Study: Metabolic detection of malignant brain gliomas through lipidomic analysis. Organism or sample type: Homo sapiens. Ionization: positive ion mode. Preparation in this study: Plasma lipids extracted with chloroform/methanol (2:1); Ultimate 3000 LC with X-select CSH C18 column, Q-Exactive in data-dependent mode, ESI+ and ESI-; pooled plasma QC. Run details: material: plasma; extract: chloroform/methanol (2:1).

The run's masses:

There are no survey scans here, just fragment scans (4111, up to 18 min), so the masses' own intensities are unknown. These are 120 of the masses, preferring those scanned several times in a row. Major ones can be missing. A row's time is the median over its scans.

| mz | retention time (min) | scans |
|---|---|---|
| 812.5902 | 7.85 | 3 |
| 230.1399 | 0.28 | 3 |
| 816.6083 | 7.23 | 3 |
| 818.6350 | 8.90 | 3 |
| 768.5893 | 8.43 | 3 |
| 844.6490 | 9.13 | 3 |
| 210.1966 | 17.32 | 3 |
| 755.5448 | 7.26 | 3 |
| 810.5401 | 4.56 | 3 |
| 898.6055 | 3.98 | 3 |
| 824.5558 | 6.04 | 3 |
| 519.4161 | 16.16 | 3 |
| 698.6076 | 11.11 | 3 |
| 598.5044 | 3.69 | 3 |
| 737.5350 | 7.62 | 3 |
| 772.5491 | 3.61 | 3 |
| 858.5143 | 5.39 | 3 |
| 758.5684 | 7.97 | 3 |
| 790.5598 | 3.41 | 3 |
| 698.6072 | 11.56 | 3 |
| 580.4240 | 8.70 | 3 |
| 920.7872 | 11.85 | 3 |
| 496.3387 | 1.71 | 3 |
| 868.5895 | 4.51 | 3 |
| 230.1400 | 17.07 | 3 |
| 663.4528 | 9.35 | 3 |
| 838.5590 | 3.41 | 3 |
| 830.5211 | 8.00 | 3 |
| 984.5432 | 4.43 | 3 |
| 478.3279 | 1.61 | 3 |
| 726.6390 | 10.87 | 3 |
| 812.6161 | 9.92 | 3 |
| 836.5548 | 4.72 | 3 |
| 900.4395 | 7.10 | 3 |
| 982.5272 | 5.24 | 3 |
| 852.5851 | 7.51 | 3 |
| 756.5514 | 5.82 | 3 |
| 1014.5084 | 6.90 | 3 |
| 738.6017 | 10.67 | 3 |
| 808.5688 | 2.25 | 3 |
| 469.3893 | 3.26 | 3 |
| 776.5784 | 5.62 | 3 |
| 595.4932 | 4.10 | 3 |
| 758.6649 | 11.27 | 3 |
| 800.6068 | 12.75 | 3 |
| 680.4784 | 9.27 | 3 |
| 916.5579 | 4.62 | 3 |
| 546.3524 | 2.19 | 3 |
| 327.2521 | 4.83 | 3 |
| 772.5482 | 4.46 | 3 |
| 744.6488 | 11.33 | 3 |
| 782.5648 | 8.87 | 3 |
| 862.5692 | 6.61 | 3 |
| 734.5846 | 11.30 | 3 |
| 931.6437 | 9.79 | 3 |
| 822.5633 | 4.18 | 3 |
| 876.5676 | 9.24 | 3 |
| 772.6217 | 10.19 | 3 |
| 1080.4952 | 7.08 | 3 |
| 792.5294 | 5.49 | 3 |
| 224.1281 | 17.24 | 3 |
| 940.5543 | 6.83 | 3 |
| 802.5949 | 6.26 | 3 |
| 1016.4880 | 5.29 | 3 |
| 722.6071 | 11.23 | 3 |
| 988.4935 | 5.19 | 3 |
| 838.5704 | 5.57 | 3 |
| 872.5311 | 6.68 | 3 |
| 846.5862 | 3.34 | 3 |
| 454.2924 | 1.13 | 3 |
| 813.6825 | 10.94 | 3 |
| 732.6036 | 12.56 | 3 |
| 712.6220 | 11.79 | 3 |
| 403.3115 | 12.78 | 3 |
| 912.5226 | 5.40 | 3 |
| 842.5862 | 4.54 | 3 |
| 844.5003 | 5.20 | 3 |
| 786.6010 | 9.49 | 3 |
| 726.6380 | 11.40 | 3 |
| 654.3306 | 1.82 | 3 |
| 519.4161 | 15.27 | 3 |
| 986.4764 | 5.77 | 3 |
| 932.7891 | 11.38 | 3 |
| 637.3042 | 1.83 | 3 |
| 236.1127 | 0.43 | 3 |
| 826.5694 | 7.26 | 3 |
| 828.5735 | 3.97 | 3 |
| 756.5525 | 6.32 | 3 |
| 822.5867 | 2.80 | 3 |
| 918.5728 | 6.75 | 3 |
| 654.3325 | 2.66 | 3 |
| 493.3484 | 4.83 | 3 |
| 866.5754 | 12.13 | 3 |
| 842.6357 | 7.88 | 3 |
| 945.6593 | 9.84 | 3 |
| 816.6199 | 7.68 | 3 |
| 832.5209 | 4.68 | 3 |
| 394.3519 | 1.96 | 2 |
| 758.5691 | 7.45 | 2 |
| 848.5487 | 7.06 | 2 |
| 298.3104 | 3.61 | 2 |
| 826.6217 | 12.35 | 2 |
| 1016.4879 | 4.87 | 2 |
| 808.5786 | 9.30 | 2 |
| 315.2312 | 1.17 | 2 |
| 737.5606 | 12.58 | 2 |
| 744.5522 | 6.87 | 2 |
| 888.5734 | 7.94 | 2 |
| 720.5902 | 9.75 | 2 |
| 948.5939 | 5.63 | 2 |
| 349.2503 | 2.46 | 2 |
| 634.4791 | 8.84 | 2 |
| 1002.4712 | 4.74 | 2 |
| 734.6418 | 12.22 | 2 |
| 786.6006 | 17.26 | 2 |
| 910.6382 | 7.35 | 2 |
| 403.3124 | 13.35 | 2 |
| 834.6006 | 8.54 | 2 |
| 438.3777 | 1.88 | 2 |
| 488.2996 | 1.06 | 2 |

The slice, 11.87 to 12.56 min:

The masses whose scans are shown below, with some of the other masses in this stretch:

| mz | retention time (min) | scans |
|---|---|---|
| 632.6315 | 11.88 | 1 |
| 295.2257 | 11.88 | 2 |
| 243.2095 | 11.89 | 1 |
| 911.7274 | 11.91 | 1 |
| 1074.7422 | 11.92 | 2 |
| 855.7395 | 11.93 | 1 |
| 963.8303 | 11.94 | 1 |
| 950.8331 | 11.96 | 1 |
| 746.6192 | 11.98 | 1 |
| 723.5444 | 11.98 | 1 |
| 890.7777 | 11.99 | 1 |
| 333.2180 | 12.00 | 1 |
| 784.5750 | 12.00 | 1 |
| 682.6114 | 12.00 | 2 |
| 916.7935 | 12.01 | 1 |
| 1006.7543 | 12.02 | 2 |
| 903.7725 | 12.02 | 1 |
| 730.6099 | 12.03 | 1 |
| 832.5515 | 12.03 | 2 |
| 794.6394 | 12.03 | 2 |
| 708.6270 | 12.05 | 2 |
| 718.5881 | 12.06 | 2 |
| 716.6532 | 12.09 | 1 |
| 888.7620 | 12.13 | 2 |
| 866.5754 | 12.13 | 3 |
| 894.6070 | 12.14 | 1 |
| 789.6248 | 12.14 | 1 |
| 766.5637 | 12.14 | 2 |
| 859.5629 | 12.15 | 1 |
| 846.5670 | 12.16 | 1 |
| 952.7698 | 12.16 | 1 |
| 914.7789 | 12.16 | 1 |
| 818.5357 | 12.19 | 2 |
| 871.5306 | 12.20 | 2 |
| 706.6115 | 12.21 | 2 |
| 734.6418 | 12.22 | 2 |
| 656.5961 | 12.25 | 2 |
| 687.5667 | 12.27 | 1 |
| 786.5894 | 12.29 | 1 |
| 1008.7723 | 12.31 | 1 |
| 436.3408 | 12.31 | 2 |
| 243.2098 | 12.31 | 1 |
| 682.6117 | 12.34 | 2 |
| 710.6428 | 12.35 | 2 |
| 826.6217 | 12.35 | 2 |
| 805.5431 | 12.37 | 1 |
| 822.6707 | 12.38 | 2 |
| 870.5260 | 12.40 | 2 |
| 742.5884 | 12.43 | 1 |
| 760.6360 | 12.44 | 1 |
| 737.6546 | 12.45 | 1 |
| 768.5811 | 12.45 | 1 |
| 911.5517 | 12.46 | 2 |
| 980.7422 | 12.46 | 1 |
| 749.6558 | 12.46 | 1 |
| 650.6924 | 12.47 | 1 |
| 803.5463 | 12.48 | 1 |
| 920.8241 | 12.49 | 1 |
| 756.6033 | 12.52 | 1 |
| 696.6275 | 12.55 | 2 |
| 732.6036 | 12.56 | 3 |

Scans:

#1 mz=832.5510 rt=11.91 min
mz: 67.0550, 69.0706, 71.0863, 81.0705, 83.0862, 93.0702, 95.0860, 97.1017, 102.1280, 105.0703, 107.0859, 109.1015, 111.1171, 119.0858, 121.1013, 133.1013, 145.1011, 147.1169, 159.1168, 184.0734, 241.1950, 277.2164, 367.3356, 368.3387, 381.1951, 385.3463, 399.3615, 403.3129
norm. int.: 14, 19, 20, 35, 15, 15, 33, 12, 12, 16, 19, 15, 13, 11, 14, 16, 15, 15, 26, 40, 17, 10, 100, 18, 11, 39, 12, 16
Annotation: Fragments with one fitting formula: 147.1169 C11H15+, 133.1013 C10H13+, 121.1013 C9H13+, 119.0858 C9H11+, 111.1171 C8H15+, 109.1015 C8H13+, 107.0859 C8H11+, 105.0703 C8H9+, 102.1280 C6H16N+, 97.1017 C7H13+, 95.0860 C7H11+, 93.0702 C7H9+, 83.0862 C6H11+, 81.0705 C6H9+, 71.0863 C5H11+, 69.0706 C5H9+, 67.0550 C5H7+. Formula: undetermined. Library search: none.

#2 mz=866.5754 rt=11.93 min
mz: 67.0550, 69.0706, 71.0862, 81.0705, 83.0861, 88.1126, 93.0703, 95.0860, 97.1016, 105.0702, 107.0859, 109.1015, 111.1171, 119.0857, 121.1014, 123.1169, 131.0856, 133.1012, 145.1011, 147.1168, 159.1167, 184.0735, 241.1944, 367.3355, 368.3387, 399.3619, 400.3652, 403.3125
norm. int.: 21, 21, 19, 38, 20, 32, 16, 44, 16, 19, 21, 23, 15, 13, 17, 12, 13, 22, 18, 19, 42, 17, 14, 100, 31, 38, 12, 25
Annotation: Fragments with one fitting formula: 133.1012 C10H13+, 131.0856 C10H11+, 123.1169 C9H15+, 121.1014 C9H13+, 119.0857 C9H11+, 111.1171 C8H15+, 109.1015 C8H13+, 107.0859 C8H11+, 105.0702 C8H9+, 97.1016 C7H13+, 95.0860 C7H11+, 93.0703 C7H9+, 88.1126 C5H14N+, 83.0861 C6H11+, 81.0705 C6H9+, 71.0862 C5H11+, 69.0706 C5H9+, 67.0550 C5H7+. Formula: undetermined. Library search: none.

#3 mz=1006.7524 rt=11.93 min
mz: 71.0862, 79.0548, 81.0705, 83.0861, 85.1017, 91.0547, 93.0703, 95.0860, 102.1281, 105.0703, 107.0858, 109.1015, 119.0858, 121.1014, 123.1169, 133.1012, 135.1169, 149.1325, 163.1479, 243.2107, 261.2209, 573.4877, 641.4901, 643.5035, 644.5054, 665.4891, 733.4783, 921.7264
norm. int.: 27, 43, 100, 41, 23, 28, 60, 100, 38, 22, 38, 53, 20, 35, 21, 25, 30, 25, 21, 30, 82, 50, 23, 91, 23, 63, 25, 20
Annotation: Fragments with one fitting formula: 149.1325 C11H17+, 135.1169 C10H15+, 133.1012 C10H13+, 123.1169 C9H15+, 121.1014 C9H13+, 119.0858 C9H11+, 109.1015 C8H13+, 107.0858 C8H11+, 105.0703 C8H9+, 102.1281 C6H16N+, 95.0860 C7H11+, 93.0703 C7H9+, 91.0547 C7H7+, 85.1017 C6H13+, 83.0861 C6H11+, 81.0705 C6H9+, 79.0548 C6H7+, 71.0862 C5H11+. Often a marker: 91.0547 (benzyl or tropylium); isomers are possible. Formula: undetermined. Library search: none.

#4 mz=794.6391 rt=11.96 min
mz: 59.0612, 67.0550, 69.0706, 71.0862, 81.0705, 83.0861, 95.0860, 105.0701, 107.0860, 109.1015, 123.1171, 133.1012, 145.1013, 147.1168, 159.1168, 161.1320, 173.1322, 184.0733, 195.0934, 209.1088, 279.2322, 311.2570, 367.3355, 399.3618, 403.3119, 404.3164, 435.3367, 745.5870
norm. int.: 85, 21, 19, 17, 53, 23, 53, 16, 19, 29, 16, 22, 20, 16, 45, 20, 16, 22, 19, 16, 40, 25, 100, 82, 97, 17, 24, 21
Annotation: Fragments with one fitting formula: 145.1013 C11H13+, 133.1012 C10H13+, 123.1171 C9H15+, 109.1015 C8H13+, 107.0860 C8H11+, 105.0701 C8H9+, 95.0860 C7H11+, 83.0861 C6H11+, 81.0705 C6H9+, 71.0862 C5H11+, 69.0706 C5H9+, 67.0550 C5H7+, 59.0612 C2H7N2+. Formula: undetermined. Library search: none.

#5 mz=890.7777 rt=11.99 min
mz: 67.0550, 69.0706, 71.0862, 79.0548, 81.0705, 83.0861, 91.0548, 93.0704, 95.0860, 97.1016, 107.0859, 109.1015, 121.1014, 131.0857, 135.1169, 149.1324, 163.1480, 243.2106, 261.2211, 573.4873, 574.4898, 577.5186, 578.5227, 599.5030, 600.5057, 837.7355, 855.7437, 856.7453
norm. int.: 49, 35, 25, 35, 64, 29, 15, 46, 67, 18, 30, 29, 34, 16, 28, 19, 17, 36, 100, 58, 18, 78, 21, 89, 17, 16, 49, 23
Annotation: Composition C55H104NO7+; not identified further. Estimated probability 0.93. Likely class: Glycerolipids.
Annotated peaks:
- 67.0550 C5H7+
- 69.0706 C5H9+
- 71.0862 C5H11+
- 79.0548 C6H7+
- 81.0705 C6H9+
- 83.0861 C6H11+
- 91.0548 C7H7+
- 93.0704 C7H9+
- 95.0860 C7H11+
- 97.1016 C7H13+
- 107.0859 C8H11+
- 109.1015 C8H13+
- 121.1014 C9H13+
- 131.0857 C10H11+
- 135.1169 C10H15+
- 149.1324 C11H17+
- 163.1480 C12H19+
- 243.2106 C18H27+
- 261.2211 C18H29O+
- 573.4873 C37H65O4+
- 577.5186 C37H69O4+
- 837.7355 C55H97O5+ (2 H2O + NH3 lost)
- 855.7437 C55H99O6+ (H2O + NH3 lost)

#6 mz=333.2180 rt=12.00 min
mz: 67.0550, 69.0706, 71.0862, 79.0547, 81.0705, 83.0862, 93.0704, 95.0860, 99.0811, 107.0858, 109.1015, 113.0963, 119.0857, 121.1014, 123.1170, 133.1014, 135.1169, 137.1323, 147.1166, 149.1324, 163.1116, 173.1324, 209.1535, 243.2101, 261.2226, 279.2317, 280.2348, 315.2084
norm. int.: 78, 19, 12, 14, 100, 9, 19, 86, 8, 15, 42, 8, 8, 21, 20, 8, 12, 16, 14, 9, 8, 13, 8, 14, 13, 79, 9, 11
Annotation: Neutral losses: H2O to 315.2084. Fragments with one fitting formula: 135.1169 C10H15+, 133.1014 C10H13+, 123.1170 C9H15+, 121.1014 C9H13+, 119.0857 C9H11+, 109.1015 C8H13+, 107.0858 C8H11+, 95.0860 C7H11+, 93.0704 C7H9+, 83.0862 C6H11+, 81.0705 C6H9+, 79.0547 C6H7+, 71.0862 C5H11+, 69.0706 C5H9+, 67.0550 C5H7+. Formula: undetermined. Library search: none.

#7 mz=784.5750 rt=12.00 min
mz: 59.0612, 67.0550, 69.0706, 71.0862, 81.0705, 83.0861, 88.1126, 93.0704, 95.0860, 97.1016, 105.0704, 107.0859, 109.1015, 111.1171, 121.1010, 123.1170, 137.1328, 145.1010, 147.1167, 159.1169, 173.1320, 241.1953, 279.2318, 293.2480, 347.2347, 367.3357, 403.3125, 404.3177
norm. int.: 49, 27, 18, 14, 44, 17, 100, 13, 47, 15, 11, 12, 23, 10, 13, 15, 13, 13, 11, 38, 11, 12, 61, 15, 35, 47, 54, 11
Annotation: Fragments with one fitting formula: 159.1169 C12H15+, 137.1328 C10H17+, 123.1170 C9H15+, 111.1171 C8H15+, 109.1015 C8H13+, 107.0859 C8H11+, 105.0704 C8H9+, 97.1016 C7H13+, 95.0860 C7H11+, 93.0704 C7H9+, 88.1126 C5H14N+, 83.0861 C6H11+, 81.0705 C6H9+, 71.0862 C5H11+, 69.0706 C5H9+, 67.0550 C5H7+, 59.0612 C2H7N2+. Formula: undetermined. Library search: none.

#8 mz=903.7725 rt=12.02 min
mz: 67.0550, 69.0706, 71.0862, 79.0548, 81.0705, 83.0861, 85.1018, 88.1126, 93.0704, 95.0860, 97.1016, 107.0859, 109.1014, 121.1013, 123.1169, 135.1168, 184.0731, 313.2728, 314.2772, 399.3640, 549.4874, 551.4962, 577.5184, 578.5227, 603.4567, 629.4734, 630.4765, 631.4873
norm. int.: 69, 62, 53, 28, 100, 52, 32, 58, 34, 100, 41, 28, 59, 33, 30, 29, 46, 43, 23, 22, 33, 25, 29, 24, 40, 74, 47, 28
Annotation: Fragments with one fitting formula: 135.1168 C10H15+, 123.1169 C9H15+, 121.1013 C9H13+, 109.1014 C8H13+, 107.0859 C8H11+, 97.1016 C7H13+, 95.0860 C7H11+, 93.0704 C7H9+, 88.1126 C5H14N+, 85.1018 C6H13+, 83.0861 C6H11+, 81.0705 C6H9+, 79.0548 C6H7+, 71.0862 C5H11+, 69.0706 C5H9+, 67.0550 C5H7+. Formula: undetermined. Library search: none.

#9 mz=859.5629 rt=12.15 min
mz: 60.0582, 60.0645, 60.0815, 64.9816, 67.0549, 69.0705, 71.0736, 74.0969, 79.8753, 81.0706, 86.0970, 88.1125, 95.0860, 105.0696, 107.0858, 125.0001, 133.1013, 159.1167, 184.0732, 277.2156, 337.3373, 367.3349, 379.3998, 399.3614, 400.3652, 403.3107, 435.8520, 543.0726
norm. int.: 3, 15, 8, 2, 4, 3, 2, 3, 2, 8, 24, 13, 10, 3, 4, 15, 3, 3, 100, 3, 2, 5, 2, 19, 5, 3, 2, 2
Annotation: Fragments with one fitting formula: 95.0860 C7H11+, 88.1125 C5H14N+, 86.0970 C5H12N+, 81.0706 C6H9+, 60.0815 C3H10N+. Formula: undetermined. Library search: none.

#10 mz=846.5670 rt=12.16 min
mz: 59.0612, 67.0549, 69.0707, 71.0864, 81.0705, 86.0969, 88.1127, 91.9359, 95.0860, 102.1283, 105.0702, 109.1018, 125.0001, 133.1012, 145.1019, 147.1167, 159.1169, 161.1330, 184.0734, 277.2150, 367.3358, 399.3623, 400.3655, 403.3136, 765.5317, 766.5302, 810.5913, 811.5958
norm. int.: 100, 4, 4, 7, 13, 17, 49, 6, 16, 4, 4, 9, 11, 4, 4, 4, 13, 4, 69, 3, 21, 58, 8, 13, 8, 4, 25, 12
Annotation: Neutral losses: HCl to 810.5913. Fragments with one fitting formula: 159.1169 C12H15+, 109.1018 C8H13+, 95.0860 C7H11+, 88.1127 C5H14N+, 86.0969 C5H12N+, 81.0705 C6H9+, 71.0864 C5H11+, 59.0612 C2H7N2+. Formula: undetermined. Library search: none.

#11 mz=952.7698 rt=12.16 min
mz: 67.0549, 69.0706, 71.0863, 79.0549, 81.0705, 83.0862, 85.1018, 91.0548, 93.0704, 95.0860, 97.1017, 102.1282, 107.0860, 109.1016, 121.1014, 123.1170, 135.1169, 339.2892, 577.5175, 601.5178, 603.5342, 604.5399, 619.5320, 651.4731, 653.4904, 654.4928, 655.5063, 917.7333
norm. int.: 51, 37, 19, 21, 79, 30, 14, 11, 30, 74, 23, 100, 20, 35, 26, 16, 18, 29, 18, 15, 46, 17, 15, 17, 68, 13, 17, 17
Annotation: Neutral losses: H2O + NH3 to 917.7333. Fragments with one fitting formula: 135.1169 C10H15+, 123.1170 C9H15+, 121.1014 C9H13+, 109.1016 C8H13+, 107.0860 C8H11+, 102.1282 C6H16N+, 97.1017 C7H13+, 95.0860 C7H11+, 93.0704 C7H9+, 91.0548 C7H7+, 85.1018 C6H13+, 83.0862 C6H11+, 81.0705 C6H9+, 79.0549 C6H7+, 71.0863 C5H11+, 69.0706 C5H9+, 67.0549 C5H7+. Formula: undetermined. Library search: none.

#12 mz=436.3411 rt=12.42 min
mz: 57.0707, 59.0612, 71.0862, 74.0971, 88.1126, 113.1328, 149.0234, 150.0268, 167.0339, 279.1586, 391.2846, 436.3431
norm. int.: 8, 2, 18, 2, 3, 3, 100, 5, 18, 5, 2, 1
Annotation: C26H46NO4+; most likely C26H42O4 as [M+NH4]+. No structure assigned. Estimated probability 0.92. Likely class: Benzene and substituted derivatives.
Chance of each structure for C26H42O4 [M+NH4]+:
- Dinonyl phthalate, CCCCCCCCCOC(=O)c1ccccc1C(=O)OCCCCCCCCC (0.11)
- Octyl decyl phthalate, CCCCCCCCCCOC(=O)c1ccccc1C(=O)OCCCCCCCC (0.05)
- 1-O-heptyl 2-O-undecyl benzene-1,2-dicarboxylate, CCCCCCCCCCCOC(=O)c1ccccc1C(=O)OCCCCCCC (0.04)
- bis(2-ethylheptyl) benzene-1,2-dicarboxylate, CCCCCC(CC)COC(=O)c1ccccc1C(=O)OCC(CC)CCCCC (0.03)
- none of these (0.77)
Annotated peaks:
- 57.0707 C4H9+
- 71.0862 C5H11+
- 149.0234 C8H5O3+
- 167.0339 C8H7O4+
- 279.1586 C16H23O4+
- 436.3431 precursor

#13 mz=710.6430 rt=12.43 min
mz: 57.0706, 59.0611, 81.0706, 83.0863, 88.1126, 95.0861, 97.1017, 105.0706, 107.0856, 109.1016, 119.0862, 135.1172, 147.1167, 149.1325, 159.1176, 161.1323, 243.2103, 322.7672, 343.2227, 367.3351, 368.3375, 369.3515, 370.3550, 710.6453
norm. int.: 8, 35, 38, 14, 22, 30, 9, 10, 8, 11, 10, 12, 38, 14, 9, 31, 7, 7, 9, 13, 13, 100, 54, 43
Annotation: Ion formula probably C47H84NO3+. Estimated probability 0.80. Likely class: Steroids and steroid derivatives.
Annotated peaks:
- 57.0706 C4H9+
- 81.0706 C6H9+
- 83.0863 C6H11+
- 95.0861 C7H11+
- 97.1017 C7H13+
- 105.0706 C8H9+
- 107.0856 C8H11+
- 109.1016 C8H13+
- 119.0862 C9H11+
- 135.1172 C10H15+
- 147.1167 C11H15+
- 149.1325 C11H17+
- 159.1176 C12H15+
- 161.1323 C12H17+
- 243.2103 C18H27+
- 367.3351 C27H43+
- 369.3515 C27H45+
- 710.6453 precursor

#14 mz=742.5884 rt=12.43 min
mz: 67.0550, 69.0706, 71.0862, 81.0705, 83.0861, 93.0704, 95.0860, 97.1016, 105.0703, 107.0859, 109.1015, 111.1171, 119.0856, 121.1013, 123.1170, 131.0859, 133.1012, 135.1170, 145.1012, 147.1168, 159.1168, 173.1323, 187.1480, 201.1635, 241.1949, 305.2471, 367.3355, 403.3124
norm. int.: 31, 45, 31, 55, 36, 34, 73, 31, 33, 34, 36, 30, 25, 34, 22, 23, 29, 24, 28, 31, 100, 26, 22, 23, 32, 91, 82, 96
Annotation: Fragments with one fitting formula: 147.1168 C11H15+, 145.1012 C11H13+, 135.1170 C10H15+, 133.1012 C10H13+, 131.0859 C10H11+, 123.1170 C9H15+, 121.1013 C9H13+, 119.0856 C9H11+, 111.1171 C8H15+, 109.1015 C8H13+, 107.0859 C8H11+, 105.0703 C8H9+, 97.1016 C7H13+, 95.0860 C7H11+, 93.0704 C7H9+, 83.0861 C6H11+, 81.0705 C6H9+, 71.0862 C5H11+, 69.0706 C5H9+, 67.0550 C5H7+. Formula candidates: C46H81NO4P+ 0.12. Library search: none.

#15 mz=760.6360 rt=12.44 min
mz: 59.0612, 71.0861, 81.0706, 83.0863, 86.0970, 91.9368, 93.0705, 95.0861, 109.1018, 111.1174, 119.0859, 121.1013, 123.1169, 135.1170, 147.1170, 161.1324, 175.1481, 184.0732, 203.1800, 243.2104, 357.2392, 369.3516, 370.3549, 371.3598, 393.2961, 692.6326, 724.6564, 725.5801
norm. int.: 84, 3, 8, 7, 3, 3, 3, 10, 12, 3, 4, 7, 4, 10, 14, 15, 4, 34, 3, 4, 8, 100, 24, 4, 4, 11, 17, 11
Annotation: Fragments with one fitting formula: 147.1170 C11H15+, 135.1170 C10H15+, 121.1013 C9H13+, 109.1018 C8H13+, 95.0861 C7H11+, 83.0863 C6H11+, 81.0706 C6H9+, 59.0612 C2H7N2+. Formula: undetermined. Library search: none.

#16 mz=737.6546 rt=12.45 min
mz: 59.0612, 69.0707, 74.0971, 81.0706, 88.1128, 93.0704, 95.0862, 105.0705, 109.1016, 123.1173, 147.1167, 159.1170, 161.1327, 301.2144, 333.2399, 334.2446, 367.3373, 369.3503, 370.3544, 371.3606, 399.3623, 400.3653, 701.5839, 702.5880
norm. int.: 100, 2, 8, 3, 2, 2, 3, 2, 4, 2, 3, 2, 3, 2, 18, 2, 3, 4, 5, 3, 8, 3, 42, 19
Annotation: Composition C48H85N2O3+; not identified further. This ion alone may not settle the call. Estimated probability 0.91.
Annotated peaks:
- 59.0612 C2H7N2+
- 74.0971 C4H12N+

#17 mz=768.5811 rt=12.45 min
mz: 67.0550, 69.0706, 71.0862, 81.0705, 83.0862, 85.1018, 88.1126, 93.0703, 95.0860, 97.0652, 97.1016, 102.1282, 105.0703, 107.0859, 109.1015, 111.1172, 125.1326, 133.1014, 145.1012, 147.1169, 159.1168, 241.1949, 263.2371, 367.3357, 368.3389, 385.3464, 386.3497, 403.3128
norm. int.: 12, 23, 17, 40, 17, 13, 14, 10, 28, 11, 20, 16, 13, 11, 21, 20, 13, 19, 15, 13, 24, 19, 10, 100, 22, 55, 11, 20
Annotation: Ion formula probably C40H82NO12+. The call may need more than this one scan. Estimated probability 0.56.
Chance of each structure for C40H78O12 [M+NH4]+:
- CCCCCCCCCCCC(=O)OCCOCCOCCOCCOCCOCCOCCOCCOCCOC(=O)CCCCCCCCC (0.23)
- none of these (0.77)
Annotated peaks:
- 67.0550 C5H7+
- 69.0706 C5H9+
- 71.0862 C5H11+
- 81.0705 C6H9+
- 83.0862 C6H11+
- 85.1018 C6H13+
- 93.0703 C7H9+
- 95.0860 C7H11+
- 97.0652 C6H9O+
- 97.1016 C7H13+
- 105.0703 C8H9+
- 107.0859 C8H11+
- 109.1015 C8H13+
- 111.1172 C8H15+
- 125.1326 C9H17+
- 133.1014 C10H13+
- 145.1012 C11H13+
- 147.1169 C11H15+
- 159.1168 C12H15+
- 241.1949 C18H25+
- 263.2371 C18H31O+
- 367.3357 C27H43+
- 385.3464 C27H45O+

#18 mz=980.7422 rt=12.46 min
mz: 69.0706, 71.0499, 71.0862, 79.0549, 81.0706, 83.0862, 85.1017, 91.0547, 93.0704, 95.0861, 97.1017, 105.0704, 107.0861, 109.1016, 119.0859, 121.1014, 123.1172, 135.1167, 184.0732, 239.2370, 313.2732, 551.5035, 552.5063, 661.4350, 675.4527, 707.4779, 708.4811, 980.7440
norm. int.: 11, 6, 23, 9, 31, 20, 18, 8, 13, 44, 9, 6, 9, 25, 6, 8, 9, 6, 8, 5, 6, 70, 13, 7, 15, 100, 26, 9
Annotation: Fragments with one fitting formula: 123.1172 C9H15+, 121.1014 C9H13+, 119.0859 C9H11+, 109.1016 C8H13+, 107.0861 C8H11+, 105.0704 C8H9+, 97.1017 C7H13+, 95.0861 C7H11+, 93.0704 C7H9+, 91.0547 C7H7+, 85.1017 C6H13+, 83.0862 C6H11+, 81.0706 C6H9+, 79.0549 C6H7+, 71.0862 C5H11+, 69.0706 C5H9+. Formula: undetermined. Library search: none.

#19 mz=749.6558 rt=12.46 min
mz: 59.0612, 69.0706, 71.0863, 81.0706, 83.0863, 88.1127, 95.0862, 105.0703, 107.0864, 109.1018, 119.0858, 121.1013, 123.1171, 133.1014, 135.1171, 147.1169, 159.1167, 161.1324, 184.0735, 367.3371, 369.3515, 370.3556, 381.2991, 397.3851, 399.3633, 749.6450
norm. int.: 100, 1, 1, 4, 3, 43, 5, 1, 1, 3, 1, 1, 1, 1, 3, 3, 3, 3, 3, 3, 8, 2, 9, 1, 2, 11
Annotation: Fragments with one fitting formula: 88.1127 C5H14N+, 59.0612 C2H7N2+. Formula: undetermined. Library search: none.

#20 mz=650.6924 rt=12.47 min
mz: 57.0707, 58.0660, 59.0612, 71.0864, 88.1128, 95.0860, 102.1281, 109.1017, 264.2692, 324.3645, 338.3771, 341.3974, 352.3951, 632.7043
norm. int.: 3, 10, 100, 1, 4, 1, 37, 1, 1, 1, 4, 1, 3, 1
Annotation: Fragments with one fitting formula: 102.1281 C6H16N+, 59.0612 C2H7N2+, 58.0660 C3H8N+. Formula candidates: C42H88N3O+ 0.19. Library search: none.

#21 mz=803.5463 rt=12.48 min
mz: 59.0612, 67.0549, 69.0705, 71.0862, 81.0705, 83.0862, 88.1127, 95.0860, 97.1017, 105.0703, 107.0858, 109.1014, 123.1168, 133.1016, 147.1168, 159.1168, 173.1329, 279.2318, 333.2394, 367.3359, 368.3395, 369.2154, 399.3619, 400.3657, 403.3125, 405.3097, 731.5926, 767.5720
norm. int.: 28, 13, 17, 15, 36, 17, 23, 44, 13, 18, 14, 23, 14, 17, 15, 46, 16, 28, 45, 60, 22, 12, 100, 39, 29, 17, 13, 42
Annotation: Neutral losses: HCl to 767.5720. Fragments with one fitting formula: 173.1329 C13H17+, 133.1016 C10H13+, 123.1168 C9H15+, 109.1014 C8H13+, 107.0858 C8H11+, 105.0703 C8H9+, 97.1017 C7H13+, 95.0860 C7H11+, 88.1127 C5H14N+, 83.0862 C6H11+, 81.0705 C6H9+, 71.0862 C5H11+, 69.0705 C5H9+, 67.0549 C5H7+, 59.0612 C2H7N2+. Formula: undetermined. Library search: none.

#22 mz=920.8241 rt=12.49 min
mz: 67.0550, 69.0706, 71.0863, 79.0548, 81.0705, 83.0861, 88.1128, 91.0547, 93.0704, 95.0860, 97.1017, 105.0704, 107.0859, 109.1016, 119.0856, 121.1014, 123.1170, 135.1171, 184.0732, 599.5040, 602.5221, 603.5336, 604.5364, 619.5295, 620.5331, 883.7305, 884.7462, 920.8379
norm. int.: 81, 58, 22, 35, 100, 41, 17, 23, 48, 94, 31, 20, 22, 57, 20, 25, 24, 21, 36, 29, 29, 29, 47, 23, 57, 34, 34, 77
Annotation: Fragments with one fitting formula: 135.1171 C10H15+, 123.1170 C9H15+, 121.1014 C9H13+, 119.0856 C9H11+, 109.1016 C8H13+, 107.0859 C8H11+, 105.0704 C8H9+, 97.1017 C7H13+, 95.0860 C7H11+, 93.0704 C7H9+, 91.0547 C7H7+, 88.1128 C5H14N+, 83.0861 C6H11+, 81.0705 C6H9+, 79.0548 C6H7+, 71.0863 C5H11+, 69.0706 C5H9+, 67.0550 C5H7+. Often a marker: 91.0547 (benzyl or tropylium); isomers are possible. Formula: undetermined. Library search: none.

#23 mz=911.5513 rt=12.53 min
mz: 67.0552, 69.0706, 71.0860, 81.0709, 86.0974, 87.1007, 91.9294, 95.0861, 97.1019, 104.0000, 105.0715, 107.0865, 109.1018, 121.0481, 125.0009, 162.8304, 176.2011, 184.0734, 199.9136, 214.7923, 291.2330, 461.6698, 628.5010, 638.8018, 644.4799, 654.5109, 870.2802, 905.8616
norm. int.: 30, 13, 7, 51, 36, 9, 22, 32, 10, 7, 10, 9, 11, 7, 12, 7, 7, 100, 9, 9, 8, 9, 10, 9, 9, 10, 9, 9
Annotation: Fragments with one fitting formula: 109.1018 C8H13+, 107.0865 C8H11+, 97.1019 C7H13+, 95.0861 C7H11+, 86.0974 C5H12N+, 81.0709 C6H9+, 71.0860 C5H11+, 69.0706 C5H9+, 67.0552 C5H7+. Formula: undetermined. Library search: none.

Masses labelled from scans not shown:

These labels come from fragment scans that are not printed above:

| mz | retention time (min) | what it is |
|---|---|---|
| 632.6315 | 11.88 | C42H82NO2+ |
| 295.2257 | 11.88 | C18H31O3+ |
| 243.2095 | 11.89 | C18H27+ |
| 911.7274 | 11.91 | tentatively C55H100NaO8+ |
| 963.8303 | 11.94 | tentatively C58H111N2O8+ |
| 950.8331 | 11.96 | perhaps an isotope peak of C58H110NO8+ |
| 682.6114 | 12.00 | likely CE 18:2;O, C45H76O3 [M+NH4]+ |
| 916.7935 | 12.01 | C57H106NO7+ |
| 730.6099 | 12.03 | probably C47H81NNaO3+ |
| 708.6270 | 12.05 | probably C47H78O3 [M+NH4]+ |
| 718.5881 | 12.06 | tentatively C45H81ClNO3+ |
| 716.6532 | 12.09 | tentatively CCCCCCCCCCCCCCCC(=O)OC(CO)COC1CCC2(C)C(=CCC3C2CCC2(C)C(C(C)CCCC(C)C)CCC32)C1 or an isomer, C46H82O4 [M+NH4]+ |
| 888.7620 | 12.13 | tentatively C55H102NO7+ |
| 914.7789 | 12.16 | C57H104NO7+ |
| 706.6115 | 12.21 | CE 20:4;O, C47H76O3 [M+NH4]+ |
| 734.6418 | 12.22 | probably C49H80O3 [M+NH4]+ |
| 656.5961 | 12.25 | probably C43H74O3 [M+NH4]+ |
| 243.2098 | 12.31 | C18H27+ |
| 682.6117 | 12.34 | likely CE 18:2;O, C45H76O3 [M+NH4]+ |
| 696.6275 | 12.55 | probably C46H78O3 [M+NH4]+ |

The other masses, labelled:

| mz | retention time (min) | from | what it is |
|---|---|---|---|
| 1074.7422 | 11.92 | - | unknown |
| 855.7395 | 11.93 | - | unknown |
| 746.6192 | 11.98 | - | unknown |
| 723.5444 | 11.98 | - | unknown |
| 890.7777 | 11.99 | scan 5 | C55H104NO7+ |
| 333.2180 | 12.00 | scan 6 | unknown |
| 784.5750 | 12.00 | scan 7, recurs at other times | unknown (perhaps background, or a peak's tail) |
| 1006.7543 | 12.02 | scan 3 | unknown |
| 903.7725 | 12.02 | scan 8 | unknown |
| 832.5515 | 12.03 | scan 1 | unknown |
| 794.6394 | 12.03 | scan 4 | unknown |
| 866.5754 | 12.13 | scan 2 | unknown |
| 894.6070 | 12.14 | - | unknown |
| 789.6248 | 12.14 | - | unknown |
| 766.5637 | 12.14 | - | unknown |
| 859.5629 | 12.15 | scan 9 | unknown |
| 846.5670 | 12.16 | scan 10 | unknown |
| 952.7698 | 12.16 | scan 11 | unknown |
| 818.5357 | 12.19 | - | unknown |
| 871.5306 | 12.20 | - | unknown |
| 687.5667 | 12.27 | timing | probably [M+Na]+ of the molecule that gives 682.6117 (likely CE 18:2;O) |
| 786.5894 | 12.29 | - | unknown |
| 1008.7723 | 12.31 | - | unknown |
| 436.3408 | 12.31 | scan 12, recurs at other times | probably C26H42O4 [M+NH4]+ (perhaps background, or a peak's tail) |
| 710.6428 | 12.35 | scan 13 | tentatively C47H84NO3+ |
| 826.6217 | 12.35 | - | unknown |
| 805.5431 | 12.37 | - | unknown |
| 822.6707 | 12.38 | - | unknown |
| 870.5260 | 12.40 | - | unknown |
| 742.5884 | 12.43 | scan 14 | unknown |
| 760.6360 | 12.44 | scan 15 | unknown |
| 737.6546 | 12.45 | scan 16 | probably C48H85N2O3+ |
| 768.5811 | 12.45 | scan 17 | tentatively C40H82NO12+ |
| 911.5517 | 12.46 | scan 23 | unknown |
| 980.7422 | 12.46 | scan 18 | unknown |
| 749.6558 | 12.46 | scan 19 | unknown |
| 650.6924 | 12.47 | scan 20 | unknown |
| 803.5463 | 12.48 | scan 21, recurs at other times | unknown (perhaps background, or a peak's tail) |
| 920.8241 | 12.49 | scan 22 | unknown |
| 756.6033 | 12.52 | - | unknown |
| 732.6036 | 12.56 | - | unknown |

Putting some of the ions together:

- At 12.34 min, 2 masses probably come from one molecule, likely CE 18:2;O (C45H76O3): 682.6117 [M+NH4]+ and 687.5667 [M+Na]+.